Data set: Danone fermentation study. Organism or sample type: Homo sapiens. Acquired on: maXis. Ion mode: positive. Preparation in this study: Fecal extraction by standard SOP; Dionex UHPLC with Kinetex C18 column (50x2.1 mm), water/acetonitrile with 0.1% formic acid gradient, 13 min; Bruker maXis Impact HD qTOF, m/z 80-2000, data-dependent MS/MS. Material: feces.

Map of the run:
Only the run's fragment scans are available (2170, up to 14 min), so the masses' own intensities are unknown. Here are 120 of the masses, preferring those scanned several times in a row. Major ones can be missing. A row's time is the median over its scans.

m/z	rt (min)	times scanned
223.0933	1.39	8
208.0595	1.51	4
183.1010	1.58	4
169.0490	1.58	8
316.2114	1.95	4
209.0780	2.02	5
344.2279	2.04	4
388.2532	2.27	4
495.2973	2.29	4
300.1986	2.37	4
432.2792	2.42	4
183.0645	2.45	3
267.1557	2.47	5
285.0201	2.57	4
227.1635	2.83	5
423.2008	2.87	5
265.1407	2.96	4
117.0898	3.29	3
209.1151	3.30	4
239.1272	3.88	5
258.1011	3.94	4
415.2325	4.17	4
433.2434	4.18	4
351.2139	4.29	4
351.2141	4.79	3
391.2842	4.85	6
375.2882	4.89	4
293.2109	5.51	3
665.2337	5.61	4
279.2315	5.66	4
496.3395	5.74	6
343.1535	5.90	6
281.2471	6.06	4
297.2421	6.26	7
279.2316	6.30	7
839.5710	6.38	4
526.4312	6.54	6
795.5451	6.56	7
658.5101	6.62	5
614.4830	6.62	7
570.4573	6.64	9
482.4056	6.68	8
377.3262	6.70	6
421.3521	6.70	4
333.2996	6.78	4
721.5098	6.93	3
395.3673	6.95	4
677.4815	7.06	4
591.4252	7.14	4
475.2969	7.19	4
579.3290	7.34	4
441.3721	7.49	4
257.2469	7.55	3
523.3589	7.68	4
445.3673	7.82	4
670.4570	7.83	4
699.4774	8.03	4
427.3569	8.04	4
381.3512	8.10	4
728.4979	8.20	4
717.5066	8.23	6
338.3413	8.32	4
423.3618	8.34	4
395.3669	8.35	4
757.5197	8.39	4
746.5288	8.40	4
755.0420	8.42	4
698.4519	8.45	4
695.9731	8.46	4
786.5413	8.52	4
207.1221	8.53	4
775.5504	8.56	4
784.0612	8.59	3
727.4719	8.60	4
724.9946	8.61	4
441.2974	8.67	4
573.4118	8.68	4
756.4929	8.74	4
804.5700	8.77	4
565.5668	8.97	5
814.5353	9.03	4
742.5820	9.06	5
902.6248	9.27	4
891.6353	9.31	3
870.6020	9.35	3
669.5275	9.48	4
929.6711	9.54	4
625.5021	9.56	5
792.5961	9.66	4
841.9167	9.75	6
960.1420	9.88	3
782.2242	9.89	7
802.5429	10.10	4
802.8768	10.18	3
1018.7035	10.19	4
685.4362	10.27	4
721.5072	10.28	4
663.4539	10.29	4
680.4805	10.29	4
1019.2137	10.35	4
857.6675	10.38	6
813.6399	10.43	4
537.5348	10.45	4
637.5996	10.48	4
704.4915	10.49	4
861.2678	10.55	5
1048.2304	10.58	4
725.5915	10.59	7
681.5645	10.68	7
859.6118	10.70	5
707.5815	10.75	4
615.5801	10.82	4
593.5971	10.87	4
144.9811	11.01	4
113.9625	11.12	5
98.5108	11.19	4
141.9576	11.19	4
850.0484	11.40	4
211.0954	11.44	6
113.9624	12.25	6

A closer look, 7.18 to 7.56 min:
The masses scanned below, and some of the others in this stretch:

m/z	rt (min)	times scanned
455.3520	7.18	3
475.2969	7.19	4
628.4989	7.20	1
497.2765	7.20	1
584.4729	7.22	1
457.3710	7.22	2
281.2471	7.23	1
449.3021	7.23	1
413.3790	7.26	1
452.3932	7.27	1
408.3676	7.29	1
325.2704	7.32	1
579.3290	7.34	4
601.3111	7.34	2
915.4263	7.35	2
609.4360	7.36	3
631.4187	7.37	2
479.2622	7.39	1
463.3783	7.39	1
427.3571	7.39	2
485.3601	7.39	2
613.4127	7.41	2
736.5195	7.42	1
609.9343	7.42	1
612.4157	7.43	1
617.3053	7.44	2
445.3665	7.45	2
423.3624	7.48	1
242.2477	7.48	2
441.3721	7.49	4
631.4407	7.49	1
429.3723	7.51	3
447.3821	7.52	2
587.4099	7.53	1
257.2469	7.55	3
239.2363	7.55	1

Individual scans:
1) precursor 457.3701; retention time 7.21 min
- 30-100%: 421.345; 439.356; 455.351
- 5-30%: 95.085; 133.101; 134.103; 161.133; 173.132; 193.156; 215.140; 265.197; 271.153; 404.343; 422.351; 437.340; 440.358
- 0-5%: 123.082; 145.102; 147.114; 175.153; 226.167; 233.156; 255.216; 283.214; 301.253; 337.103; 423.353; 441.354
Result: Ranked ion formulas (unconfirmed): C30H49O3+, score 0.79. Assuming C30H49O3+: peaks explained: 439.356 C30H47O2+, 421.345 C30H45O+, 301.253 C21H33O+, 193.156 C13H21O+, 173.132 C13H17+, 161.133 C12H17+, 145.102 C11H13+, 133.101 C10H13+, 95.085 C7H11+. Losses from the precursor: H2O to 439.356.

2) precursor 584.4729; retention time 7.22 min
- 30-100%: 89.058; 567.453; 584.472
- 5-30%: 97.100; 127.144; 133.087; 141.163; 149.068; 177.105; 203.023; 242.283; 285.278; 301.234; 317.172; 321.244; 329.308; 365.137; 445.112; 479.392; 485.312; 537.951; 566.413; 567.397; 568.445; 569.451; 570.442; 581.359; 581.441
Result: Tentative composition C30H66NO9+.

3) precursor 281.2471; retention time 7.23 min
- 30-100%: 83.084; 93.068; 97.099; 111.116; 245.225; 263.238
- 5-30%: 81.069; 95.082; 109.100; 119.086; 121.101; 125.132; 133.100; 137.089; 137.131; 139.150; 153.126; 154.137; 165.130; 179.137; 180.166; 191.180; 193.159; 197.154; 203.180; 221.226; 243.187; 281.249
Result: Composition C18H33O2+; not identified further. This scan alone may not settle the call.

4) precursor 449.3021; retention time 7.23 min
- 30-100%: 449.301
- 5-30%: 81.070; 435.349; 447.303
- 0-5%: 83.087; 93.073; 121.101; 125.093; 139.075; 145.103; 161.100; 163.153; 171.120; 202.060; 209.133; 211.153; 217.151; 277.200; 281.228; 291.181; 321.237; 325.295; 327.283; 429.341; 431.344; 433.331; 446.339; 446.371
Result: By mass alone: 121.101 C9H13+, 81.070 C6H9+.

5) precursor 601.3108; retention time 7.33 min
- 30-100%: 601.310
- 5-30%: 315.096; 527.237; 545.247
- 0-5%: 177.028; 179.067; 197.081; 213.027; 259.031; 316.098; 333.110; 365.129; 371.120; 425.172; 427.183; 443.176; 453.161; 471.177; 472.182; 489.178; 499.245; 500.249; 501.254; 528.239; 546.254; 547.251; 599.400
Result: Likely formula C28H51O10P ([M+Na]+, ion C28H51NaO10P+).
Peaks: 177.028 = C4H11NaO4P+; 179.067 = C8H12NaO3+; 197.081 = C10H13O4+; 213.027 = C7H11NaO4P+; 333.110 = C14H22O7P+; 365.129 = C13H27NaO8P+; 371.120 = C15H25NaO7P+; 427.183 = C19H33NaO7P+; 443.176 = C19H33NaO8P+; 499.245 = C25H40O8P+; 501.254 = C23H43NaO8P+; 527.237 = C24H41NaO9P+; 545.247 = C24H43NaO10P+; 601.310 = precursor

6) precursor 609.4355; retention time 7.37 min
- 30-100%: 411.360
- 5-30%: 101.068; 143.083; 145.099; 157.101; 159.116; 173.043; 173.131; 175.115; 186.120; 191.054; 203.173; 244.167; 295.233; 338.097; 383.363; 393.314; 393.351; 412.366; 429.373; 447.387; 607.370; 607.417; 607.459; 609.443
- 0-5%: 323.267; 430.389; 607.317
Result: Composition C35H61O8+; not identified further. Likely class: Steroids and steroid derivatives.
Peaks: 157.101 = C12H13+; 159.116 = C12H15+; 173.043 = C7H9O5+; 173.131 = C13H17+; 191.054 = C7H11O6+; 383.363 = C28H47+; 411.360 = C29H47O+; 429.373 = C29H49O2+

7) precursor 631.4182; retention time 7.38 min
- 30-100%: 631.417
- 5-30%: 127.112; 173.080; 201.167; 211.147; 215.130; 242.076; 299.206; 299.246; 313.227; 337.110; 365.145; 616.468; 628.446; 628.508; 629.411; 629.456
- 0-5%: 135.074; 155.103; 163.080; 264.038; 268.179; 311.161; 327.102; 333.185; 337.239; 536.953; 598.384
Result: Tentative composition C35H60NaO8+. This ion alone may not settle the call.

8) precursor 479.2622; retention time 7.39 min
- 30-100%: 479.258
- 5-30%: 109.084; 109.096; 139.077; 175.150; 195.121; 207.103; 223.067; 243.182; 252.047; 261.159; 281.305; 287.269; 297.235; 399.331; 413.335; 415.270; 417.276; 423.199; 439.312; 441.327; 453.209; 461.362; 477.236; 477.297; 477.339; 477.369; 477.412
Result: Tentative composition C24H40NaO8+. This scan alone may not settle the call.

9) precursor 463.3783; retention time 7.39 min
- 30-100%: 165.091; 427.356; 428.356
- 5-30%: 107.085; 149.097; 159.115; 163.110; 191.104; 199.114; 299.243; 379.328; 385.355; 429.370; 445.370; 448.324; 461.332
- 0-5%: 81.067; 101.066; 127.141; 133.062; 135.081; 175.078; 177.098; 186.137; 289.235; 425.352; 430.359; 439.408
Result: Likely formula C29H50O4 ([M+H]+, ion C29H51O4+).
Peaks: 107.085 = C8H11+; 135.081 = C9H11O+; 159.115 = C12H15+; 165.091 = C10H13O2+; 427.356 = C29H47O2+

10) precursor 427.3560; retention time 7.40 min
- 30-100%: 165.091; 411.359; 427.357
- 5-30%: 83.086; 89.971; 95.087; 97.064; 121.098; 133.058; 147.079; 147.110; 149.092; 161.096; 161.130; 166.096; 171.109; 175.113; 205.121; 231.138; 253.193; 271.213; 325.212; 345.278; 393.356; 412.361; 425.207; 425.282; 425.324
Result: Composition C29H47O2+; not identified further.

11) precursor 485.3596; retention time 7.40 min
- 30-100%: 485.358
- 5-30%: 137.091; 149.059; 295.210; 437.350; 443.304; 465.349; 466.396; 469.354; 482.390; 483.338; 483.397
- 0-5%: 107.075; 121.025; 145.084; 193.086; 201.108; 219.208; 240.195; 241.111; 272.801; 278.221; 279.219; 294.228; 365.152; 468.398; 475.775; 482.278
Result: Elutes with scan 9, and the two masses fit one molecule, C29H50O4, as [M+H]+ there and [M+Na]+ here. From this scan alone: Tentative composition C31H49O4+. This scan alone may not settle the call.

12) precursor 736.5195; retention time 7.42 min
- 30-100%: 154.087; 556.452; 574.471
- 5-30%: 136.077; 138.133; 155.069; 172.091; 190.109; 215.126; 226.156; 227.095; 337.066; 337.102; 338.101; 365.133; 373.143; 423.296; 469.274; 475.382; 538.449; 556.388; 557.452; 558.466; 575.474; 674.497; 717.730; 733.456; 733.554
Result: Tentative composition C36H75NNaO12+. This ion alone may not settle the call.

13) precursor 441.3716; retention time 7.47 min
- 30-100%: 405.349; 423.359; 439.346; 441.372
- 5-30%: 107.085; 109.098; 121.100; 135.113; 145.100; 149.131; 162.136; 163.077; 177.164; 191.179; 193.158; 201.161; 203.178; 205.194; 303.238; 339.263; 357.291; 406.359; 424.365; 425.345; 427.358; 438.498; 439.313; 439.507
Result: Composition C30H49O2+; not identified further.

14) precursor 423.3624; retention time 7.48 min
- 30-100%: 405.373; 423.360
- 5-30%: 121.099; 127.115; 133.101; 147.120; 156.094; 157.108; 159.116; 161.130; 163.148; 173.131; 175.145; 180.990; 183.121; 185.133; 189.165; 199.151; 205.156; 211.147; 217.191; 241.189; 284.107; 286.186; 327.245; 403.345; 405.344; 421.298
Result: Tentative composition C30H47O+. Much of the strong signal is not assigned to this ion.

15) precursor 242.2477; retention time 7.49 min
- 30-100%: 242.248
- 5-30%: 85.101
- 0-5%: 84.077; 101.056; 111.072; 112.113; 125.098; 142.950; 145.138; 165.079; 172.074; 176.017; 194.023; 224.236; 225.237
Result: Tentative composition C15H32NO+.

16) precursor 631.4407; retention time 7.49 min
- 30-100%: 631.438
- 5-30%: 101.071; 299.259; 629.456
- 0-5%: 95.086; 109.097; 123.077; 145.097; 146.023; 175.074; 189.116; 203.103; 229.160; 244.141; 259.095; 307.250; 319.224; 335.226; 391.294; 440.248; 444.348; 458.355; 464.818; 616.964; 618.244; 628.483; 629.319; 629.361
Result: By mass alone: 101.071 C4H9N2O+, 95.086 C7H11+.

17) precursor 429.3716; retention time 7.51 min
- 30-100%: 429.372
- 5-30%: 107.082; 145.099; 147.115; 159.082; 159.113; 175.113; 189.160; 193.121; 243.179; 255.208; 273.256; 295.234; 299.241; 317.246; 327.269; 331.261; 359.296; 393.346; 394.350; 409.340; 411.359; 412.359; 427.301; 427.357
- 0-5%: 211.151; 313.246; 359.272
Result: Composition C29H49O2+; not identified further.

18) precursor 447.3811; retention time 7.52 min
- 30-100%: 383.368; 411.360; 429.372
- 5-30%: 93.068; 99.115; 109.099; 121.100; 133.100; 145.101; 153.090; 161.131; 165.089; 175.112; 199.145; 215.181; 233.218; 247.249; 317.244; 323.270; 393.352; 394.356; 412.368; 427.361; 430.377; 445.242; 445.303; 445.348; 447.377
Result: Composition C29H51O3+; not identified further.
Peaks: 99.115 = C7H15+; 121.100 = C9H13+; 133.100 = C10H13+; 145.101 = C11H13+; 153.090 = C9H13O2+; 161.131 = C12H17+; 317.244 = C21H33O2+; 383.368 = C28H47+; 393.352 = C29H45+; 394.356 = C29H46+•; 411.360 = C29H47O+; 412.368 = C29H48O+•; 429.372 = C29H49O2+; 447.377 = precursor

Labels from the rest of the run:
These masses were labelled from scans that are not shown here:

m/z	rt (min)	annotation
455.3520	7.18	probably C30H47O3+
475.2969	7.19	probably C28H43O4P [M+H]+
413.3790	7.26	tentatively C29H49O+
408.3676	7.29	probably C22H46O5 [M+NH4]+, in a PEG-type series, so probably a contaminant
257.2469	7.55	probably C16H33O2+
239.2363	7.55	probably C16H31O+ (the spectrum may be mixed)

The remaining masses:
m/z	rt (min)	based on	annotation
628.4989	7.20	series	likely an ethoxylated polymer, in a series 44.026 Da apart in neutral mass
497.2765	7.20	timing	probably [M+Na]+ of the molecule that gives 475.2969 (C28H43O4P)
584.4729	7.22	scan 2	tentatively C30H66NO9+, in a PEG-type series, so probably a contaminant
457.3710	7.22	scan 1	not assigned
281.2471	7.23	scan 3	probably C18H33O2+
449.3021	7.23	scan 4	not assigned
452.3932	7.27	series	likely an ethoxylated polymer, in a series 44.026 Da apart in neutral mass
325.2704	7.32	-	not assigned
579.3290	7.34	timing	probably [M+H]+ of the molecule that gives 601.3111 (C28H51O10P)
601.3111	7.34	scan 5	probably C28H51O10P [M+Na]+
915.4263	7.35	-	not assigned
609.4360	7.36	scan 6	C35H61O8+
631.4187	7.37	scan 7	tentatively C35H60NaO8+
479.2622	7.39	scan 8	tentatively C24H40NaO8+
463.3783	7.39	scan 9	probably C29H50O4 [M+H]+
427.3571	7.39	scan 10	probably C29H47O2+
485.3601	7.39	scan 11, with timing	tentatively C31H49O4+, though it may just be [M+Na]+ of the molecule that gives 463.3783 (C29H50O4)
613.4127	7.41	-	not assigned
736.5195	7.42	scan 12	tentatively C36H75NNaO12+
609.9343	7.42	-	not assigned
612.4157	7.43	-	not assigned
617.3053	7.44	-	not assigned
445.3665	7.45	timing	probably [M+H-H2O]+ of the molecule that gives 463.3783 (C29H50O4)
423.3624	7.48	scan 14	tentatively C30H47O+ (the spectrum may be mixed)
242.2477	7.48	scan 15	tentatively C15H32NO+
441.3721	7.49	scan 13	probably C30H49O2+
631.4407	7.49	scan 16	not assigned
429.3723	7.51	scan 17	probably C29H49O2+
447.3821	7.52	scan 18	C29H51O3+
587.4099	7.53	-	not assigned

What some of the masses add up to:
- At 7.19 min, 2 masses probably come from one molecule, C28H43O4P: 475.2969 [M+H]+ and 497.2765 [M+Na]+.
- At 7.34 min, 2 masses probably come from one molecule, C28H51O10P: 601.3111 [M+Na]+ and 579.3290 [M+H]+.
- At 7.39 min, 2 masses probably come from one molecule, C29H50O4: 463.3783 [M+H]+ and 445.3665 [M+H-H2O]+.